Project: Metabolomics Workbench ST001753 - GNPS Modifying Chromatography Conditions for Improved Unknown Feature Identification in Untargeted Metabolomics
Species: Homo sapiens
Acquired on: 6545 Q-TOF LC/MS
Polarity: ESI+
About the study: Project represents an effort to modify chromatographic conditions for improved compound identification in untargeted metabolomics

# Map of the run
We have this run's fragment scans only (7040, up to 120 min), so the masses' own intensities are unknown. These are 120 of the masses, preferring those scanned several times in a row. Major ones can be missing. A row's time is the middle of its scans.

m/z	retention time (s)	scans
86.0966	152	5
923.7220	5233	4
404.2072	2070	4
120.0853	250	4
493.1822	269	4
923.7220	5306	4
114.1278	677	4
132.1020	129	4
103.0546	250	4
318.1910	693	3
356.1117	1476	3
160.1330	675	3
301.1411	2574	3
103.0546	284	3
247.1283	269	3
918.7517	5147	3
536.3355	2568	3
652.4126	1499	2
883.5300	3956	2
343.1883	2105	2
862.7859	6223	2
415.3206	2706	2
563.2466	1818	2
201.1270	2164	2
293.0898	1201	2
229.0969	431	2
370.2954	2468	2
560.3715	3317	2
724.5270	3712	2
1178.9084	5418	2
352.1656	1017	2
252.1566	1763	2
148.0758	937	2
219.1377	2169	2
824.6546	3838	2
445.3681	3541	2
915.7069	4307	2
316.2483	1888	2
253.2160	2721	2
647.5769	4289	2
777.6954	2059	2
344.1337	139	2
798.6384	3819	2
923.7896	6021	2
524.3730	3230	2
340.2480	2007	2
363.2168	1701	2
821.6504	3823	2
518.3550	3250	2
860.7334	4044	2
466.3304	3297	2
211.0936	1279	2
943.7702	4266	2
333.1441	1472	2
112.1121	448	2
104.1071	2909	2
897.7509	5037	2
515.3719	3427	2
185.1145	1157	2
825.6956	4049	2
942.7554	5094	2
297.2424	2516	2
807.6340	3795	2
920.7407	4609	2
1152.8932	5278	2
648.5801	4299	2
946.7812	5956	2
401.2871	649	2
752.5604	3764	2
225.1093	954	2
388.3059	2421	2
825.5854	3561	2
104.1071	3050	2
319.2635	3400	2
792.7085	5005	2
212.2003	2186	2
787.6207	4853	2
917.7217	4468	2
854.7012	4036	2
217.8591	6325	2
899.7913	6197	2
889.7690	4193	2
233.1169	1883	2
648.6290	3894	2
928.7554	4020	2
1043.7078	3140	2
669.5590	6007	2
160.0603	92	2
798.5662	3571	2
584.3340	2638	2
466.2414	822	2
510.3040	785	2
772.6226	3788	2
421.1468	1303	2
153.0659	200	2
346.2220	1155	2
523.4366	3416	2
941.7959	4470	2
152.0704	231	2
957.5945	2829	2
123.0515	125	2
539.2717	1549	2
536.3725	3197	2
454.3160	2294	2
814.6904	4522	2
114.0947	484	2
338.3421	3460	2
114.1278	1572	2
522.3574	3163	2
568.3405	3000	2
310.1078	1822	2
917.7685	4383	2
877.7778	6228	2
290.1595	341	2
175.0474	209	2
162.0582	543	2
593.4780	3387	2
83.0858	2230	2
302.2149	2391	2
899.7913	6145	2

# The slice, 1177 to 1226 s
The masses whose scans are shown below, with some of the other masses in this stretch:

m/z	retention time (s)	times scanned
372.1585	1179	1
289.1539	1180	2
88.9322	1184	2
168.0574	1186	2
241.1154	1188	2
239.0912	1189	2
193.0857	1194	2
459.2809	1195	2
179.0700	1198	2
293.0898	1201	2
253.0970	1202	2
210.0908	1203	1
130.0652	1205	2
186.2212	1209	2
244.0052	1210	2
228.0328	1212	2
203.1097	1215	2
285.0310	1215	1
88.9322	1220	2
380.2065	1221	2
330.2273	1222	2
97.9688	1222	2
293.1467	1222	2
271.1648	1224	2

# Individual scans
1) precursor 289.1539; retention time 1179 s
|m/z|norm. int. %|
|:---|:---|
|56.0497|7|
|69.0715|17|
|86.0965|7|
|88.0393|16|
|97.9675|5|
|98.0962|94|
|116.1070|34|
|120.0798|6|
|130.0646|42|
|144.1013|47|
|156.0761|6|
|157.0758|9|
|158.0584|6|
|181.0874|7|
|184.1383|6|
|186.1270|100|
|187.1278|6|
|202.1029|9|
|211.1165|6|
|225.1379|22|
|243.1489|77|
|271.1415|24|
C16H21N2O3+; most likely C16H20N2O3 as [M+H]+. No structure assigned.
Candidates for C16H20N2O3 [M+H]+, with the chance of each: 15% CCC(C)C(NCC(=O)c1c[nH]c2ccccc12)C(=O)O (in silico) | 85% not listed
Assigned peaks: 243.1489 = C15H19N2O+ | 225.1379 = C15H17N2+ | 186.1270 = C13H16N+ | 157.0758 = C10H9N2+ | 144.1013 = C7H14NO2+ | 130.0646 = C9H8N+ | 120.0798 = C8H10N+ | 116.1070 = C6H14NO+ | 98.0962 = C6H12N+ | 88.0393 = C3H6NO2+ | 86.0965 = C5H12N+ | 56.0497 = C3H6N+

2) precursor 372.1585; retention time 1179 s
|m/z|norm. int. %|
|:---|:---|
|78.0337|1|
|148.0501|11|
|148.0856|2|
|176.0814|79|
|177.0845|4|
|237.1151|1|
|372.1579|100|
C19H22ClN5O, seen as [M+H]+; assigned to Trazodone, O=c1n(CCCN2CCN(c3cccc(Cl)c3)CC2)nc2ccccn12.
Candidates for C19H22ClN5O [M+H]+, with the chance of each: 100% Trazodone, O=c1n(CCCN2CCN(c3cccc(Cl)c3)CC2)nc2ccccn12 | 0% not listed
Assigned peaks: 372.1579 = precursor | 176.0814 = C9H10N3O+ (*CCCn1nc2ccccn2c1=O) | 148.0501 = C7H6N3O+ (*Cn1nc2ccccn2c1=O)

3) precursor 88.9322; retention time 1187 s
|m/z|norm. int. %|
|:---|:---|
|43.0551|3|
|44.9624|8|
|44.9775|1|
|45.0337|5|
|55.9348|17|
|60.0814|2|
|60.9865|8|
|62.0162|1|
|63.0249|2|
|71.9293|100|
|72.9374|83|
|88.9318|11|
Likely inorganic or metal-containing ion.

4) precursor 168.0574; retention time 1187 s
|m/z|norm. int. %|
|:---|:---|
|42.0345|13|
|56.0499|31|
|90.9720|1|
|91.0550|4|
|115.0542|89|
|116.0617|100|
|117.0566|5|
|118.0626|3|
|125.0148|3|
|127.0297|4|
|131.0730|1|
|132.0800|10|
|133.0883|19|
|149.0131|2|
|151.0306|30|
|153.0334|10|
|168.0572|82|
The ion is C9H11ClN+.
Assigned peaks: 168.0572 = precursor | 153.0334 = C8H8ClN+• | 151.0306 = C9H8Cl+ | 132.0800 = C9H10N+ | 116.0617 = C9H8+• | 56.0499 = C3H6N+ | 42.0345 = C2H4N+

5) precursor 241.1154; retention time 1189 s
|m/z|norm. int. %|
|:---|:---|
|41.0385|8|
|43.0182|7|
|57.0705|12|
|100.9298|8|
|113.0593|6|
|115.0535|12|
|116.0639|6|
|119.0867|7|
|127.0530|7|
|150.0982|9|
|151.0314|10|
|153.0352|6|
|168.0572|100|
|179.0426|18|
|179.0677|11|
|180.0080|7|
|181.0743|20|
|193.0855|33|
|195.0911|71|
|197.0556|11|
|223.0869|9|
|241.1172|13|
Low-mass fragments fit 113.0593 C6H9O2+, 57.0705 C4H9+, 43.0182 C2H3O+, 41.0385 C3H5+. Formula: undetermined. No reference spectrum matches.

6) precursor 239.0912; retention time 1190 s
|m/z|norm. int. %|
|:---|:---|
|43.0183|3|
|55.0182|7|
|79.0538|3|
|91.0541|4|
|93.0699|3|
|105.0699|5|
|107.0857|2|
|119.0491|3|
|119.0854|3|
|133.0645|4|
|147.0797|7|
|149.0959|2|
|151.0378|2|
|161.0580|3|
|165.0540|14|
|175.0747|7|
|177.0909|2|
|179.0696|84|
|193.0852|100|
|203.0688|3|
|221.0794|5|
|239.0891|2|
C12H15O5+; most likely C12H14O5 as [M+H]+. No structure assigned.
Candidates for C12H14O5 [M+H]+, with the chance of each: 23% 3-carboxy-4-methyl-5-propylene-2-furanpropanoic acid, CC=Cc1oc(CCC(=O)O)c(C(=O)O)c1C | 5% 3,4-dimethyl-5-carboxyethyl-2-furanacrylic acid, Cc1c(C=CC(=O)O)oc(CCC(=O)O)c1C | 72% not listed
Assigned peaks: 239.0891 = precursor | 221.0794 = C12H13O4+ | 193.0852 = C11H13O3+ | 179.0696 = C10H11O3+ | 175.0747 = C11H11O2+ | 165.0540 = C9H9O3+ | 147.0797 = C10H11O+ | 133.0645 = C9H9O+ | 105.0699 = C8H9+ | 91.0541 = C7H7+ | 55.0182 = C3H3O+

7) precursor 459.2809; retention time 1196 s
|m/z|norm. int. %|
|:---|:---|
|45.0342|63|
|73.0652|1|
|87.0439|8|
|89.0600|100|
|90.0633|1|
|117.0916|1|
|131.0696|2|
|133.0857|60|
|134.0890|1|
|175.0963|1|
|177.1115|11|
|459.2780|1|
The ion is C20H43O11+.
Assigned peaks: 459.2780 = precursor | 177.1115 = C8H17O4+ | 133.0857 = C6H13O3+ | 89.0600 = C4H9O2+ | 87.0439 = C4H7O2+ | 45.0342 = C2H5O+

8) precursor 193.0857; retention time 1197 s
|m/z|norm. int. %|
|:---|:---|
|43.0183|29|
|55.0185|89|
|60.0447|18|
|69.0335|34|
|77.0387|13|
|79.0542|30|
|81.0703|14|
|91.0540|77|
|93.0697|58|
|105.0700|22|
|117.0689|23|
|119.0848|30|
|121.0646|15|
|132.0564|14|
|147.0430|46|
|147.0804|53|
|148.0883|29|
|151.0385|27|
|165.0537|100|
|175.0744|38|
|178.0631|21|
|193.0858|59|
The ion is C11H13O3+.
Assigned peaks: 193.0858 = precursor | 175.0744 = C11H11O2+ | 165.0537 = C9H9O3+ | 151.0385 = C8H7O3+ | 148.0883 = C10H12O+• | 147.0804 = C10H11O+ | 147.0430 = C9H7O2+ | 132.0564 = C9H8O+• | 121.0646 = C8H9O+ | 119.0848 = C9H11+ | 117.0689 = C9H9+ | 105.0700 = C8H9+ | 93.0697 = C7H9+ | 91.0540 = C7H7+ | 81.0703 = C6H9+ | 79.0542 = C6H7+ | 77.0387 = C6H5+ | 69.0335 = C4H5O+ | 55.0185 = C3H3O+ | 43.0183 = C2H3O+

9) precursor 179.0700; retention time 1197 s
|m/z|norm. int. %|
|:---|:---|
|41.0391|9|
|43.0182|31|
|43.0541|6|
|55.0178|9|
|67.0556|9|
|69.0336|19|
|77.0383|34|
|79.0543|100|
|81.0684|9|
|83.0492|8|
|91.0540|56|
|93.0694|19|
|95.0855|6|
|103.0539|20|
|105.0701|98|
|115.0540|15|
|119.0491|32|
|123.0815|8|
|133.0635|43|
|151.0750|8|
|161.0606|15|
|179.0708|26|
The ion is C10H11O3+.
Assigned peaks: 179.0708 = precursor | 151.0750 = C9H11O2+ | 119.0491 = C8H7O+ | 115.0540 = C9H7+ | 105.0701 = C8H9+ | 103.0539 = C8H7+ | 95.0855 = C7H11+ | 93.0694 = C7H9+ | 91.0540 = C7H7+ | 83.0492 = C5H7O+ | 79.0543 = C6H7+ | 77.0383 = C6H5+ | 69.0336 = C4H5O+ | 55.0178 = C3H3O+ | 43.0541 = C3H7+ | 43.0182 = C2H3O+ | 41.0391 = C3H5+

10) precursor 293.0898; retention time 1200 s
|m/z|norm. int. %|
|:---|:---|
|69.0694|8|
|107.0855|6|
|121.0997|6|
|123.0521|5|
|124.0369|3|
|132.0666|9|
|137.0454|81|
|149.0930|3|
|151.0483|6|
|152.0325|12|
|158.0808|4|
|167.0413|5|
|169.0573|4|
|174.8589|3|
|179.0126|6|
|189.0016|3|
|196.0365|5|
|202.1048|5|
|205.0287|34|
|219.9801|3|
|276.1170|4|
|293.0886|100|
Low-mass fragments fit 137.0454 C5H5N4O+, 107.0855 C8H11+, 69.0694 C5H9+. Formula: undetermined. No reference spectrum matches.

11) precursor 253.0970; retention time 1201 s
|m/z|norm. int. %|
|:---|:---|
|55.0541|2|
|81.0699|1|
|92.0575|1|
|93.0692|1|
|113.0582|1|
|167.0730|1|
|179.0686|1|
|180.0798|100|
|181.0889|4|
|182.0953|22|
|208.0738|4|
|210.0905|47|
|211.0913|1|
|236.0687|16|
Tentatively Oxcarbazepine, NC(=O)N1c2ccccc2CC(=O)c2ccccc21 (C15H12N2O2, [M+H]+).
Candidates for C15H12N2O2 [M+H]+, with the chance of each: 61% Oxcarbazepine, NC(=O)N1c2ccccc2CC(=O)c2ccccc21 | 19% Carbamazepine-10,11-epoxide, NC(=O)N1c2ccccc2C2OC2c2ccccc21 | 20% not listed
Assigned peaks: 210.0905 = C14H12NO+ | 182.0953 = C13H12N+ | 180.0798 = C13H10N+

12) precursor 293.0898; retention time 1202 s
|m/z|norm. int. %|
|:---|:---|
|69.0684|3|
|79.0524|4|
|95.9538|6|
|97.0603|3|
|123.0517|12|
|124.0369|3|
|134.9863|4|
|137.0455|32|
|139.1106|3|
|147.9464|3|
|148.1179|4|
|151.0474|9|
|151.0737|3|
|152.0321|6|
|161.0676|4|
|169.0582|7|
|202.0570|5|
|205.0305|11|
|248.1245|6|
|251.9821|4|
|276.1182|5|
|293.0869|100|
Low-mass fragments fit 137.0455 C5H5N4O+. Formula: undetermined. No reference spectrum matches.

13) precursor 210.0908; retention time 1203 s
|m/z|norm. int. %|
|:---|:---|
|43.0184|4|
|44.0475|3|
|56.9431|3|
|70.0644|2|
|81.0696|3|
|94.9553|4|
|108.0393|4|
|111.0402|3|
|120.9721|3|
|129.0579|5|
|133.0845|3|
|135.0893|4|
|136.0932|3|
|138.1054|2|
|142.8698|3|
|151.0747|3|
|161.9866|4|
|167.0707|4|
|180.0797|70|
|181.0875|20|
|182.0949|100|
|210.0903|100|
Ion formula probably C14H12NO+. The call may need more than this one scan.

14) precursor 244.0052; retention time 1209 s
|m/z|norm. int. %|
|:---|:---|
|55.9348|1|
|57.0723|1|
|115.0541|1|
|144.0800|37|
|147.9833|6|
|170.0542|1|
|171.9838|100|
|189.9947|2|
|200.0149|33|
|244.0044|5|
Losses from the precursor: CO2 to 200.0149. Formula: undetermined. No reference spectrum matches.

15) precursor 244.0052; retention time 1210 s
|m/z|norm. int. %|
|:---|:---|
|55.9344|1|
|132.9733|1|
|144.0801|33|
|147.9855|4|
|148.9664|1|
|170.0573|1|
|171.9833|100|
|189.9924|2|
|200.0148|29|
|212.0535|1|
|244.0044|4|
Losses from the precursor: CO2 to 200.0148. Formula: undetermined. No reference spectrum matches.

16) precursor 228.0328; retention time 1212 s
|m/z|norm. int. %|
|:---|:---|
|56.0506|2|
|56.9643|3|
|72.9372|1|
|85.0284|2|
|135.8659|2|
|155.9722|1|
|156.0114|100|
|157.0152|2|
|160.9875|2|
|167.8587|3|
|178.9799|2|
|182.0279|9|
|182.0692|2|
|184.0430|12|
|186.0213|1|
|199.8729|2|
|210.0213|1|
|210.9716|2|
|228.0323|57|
Ion formula probably C9H10NO4S+.
Assigned peaks: 228.0323 = precursor | 184.0430 = C8H10NO2S+ | 156.0114 = C6H6NO2S+

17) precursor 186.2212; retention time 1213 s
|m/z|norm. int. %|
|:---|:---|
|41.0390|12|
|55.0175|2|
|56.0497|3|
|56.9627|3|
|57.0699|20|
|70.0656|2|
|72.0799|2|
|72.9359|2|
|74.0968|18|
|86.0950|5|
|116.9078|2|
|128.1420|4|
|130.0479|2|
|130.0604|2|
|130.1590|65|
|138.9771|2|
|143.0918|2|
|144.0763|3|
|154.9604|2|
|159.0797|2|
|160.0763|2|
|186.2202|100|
The ion is C12H28N+. Class: Organonitrogen compounds.
Assigned peaks: 186.2202 = precursor | 130.1590 = C8H20N+ | 74.0968 = C4H12N+ | 57.0699 = C4H9+ | 41.0390 = C3H5+

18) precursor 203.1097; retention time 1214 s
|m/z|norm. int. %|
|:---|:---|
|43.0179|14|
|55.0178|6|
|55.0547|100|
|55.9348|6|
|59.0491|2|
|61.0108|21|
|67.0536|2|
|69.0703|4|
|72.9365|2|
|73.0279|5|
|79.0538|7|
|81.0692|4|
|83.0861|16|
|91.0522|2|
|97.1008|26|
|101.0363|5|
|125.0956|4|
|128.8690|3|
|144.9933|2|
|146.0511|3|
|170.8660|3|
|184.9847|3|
The ion is C10H19O2S+.
Assigned peaks: 125.0956 = C8H13O+ | 97.1008 = C7H13+ | 83.0861 = C6H11+ | 79.0538 = C6H7+ | 73.0279 = C3H5O2+ | 61.0108 = C2H5S+ | 55.0547 = C4H7+ | 55.0178 = C3H3O+ | 43.0179 = C2H3O+

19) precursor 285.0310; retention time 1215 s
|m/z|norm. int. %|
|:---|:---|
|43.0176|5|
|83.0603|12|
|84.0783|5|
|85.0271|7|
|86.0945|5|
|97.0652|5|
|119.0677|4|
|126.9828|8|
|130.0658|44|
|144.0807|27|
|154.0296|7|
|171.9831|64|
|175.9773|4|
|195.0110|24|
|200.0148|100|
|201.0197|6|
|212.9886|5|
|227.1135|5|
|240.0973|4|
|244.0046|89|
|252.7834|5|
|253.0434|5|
Low-mass fragments fit 83.0603 C4H7N2+. Formula: undetermined. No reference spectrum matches.

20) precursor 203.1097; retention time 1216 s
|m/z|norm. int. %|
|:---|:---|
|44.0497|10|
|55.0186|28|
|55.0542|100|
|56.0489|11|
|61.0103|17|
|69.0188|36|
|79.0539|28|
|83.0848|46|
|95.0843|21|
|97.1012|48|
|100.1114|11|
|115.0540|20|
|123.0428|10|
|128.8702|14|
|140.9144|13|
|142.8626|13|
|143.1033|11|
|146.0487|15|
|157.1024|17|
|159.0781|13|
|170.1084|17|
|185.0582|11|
Ion formula probably C10H19O2S+.
Assigned peaks: 97.1012 = C7H13+ | 83.0848 = C6H11+ | 79.0539 = C6H7+ | 61.0103 = C2H5S+ | 55.0542 = C4H7+ | 55.0186 = C3H3O+

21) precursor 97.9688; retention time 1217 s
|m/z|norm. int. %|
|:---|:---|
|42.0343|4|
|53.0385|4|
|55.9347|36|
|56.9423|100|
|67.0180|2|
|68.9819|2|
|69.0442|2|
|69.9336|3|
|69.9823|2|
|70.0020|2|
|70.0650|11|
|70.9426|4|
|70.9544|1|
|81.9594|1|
Likely inorganic or metal-containing ion.

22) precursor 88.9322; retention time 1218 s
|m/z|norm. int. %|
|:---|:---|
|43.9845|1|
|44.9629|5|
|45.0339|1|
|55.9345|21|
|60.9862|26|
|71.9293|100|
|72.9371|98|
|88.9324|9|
Likely inorganic or metal-containing ion.

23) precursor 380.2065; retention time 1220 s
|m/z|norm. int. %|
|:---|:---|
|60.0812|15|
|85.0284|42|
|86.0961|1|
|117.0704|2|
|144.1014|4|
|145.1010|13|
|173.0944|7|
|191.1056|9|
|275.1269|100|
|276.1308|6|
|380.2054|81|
C20H30NO6+; most likely C20H29NO6 as [M+H]+. No structure assigned.
Candidates for C20H29NO6 [M+H]+, with the chance of each: 12% CC(Cc1ccc(C(C)C(=O)O)cc1)C(=O)OC(CC(=O)[O-])C[N+](C)(C)C (in silico) | 6% CC(Cc1ccc(C(C)C(=O)OC(CC(=O)[O-])C[N+](C)(C)C)cc1)C(=O)O (in silico) | 82% not listed
Assigned peaks: 380.2054 = precursor | 275.1269 = C16H19O4+ | 191.1056 = C12H15O2+ | 145.1010 = C11H13+ | 144.1014 = C7H14NO2+ | 85.0284 = C4H5O2+ | 60.0812 = C3H10N+

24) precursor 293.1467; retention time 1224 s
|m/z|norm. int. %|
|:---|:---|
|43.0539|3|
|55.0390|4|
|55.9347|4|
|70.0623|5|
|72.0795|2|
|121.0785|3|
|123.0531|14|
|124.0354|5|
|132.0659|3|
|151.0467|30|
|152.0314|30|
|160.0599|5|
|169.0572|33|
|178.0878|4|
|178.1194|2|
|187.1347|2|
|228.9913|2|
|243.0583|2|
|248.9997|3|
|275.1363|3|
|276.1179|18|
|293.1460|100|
Tentatively the lipid FA 8:1 amide of glutamine (C13H22N2O4, [M+Na]+).
Assigned peaks: 293.1460 = precursor | 275.1363 = C13H20N2NaO3+ | 178.1194 = C9H17NNaO+ | 169.0572 = C5H10N2NaO3+ | 160.0599 = C6H10NO4+ | 152.0314 = C5H7NNaO3+ | 151.0467 = C5H8N2NaO2+ | 132.0659 = C5H10NO3+ | 123.0531 = C4H8N2NaO+ | 43.0539 = C3H7+

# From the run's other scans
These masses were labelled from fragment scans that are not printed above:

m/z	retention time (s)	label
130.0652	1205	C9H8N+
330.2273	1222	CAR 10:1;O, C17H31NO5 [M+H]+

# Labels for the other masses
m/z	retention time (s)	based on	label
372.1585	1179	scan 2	Trazodone, C19H22ClN5O [M+H]+
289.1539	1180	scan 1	probably C16H20N2O3 [M+H]+
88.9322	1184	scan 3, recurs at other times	probably an inorganic or metal-containing ion (perhaps background, or a peak's tail)
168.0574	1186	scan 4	C9H11ClN+
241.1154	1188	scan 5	unlabelled
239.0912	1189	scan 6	probably C12H14O5 [M+H]+
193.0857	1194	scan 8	C11H13O3+
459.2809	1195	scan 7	C20H43O11+, in a PEG-type series, so probably a contaminant
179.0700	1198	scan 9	C10H11O3+
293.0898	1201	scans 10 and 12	unlabelled
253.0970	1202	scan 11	tentatively Oxcarbazepine, C15H12N2O2 [M+H]+
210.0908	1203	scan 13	tentatively C14H12NO+
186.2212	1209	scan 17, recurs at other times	C12H28N+ (perhaps background, or a peak's tail)
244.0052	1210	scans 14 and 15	unlabelled
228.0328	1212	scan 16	tentatively C9H10NO4S+
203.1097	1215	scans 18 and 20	C10H19O2S+
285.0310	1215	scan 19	unlabelled
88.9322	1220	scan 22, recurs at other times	probably an inorganic or metal-containing ion (perhaps background, or a peak's tail)
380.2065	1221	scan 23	probably C20H29NO6 [M+H]+
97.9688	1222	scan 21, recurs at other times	probably an inorganic or metal-containing ion (perhaps background, or a peak's tail)
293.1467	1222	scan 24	tentatively FA 8:1 amide of glutamine, C13H22N2O4 [M+Na]+
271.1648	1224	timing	probably [M+H]+ of the molecule that gives 293.1467 (tentatively FA 8:1 amide of glutamine)

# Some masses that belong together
- At 1222 s, 2 masses probably come from one molecule, tentatively FA 8:1 amide of glutamine (C13H22N2O4): 293.1467 [M+Na]+ and 271.1648 [M+H]+.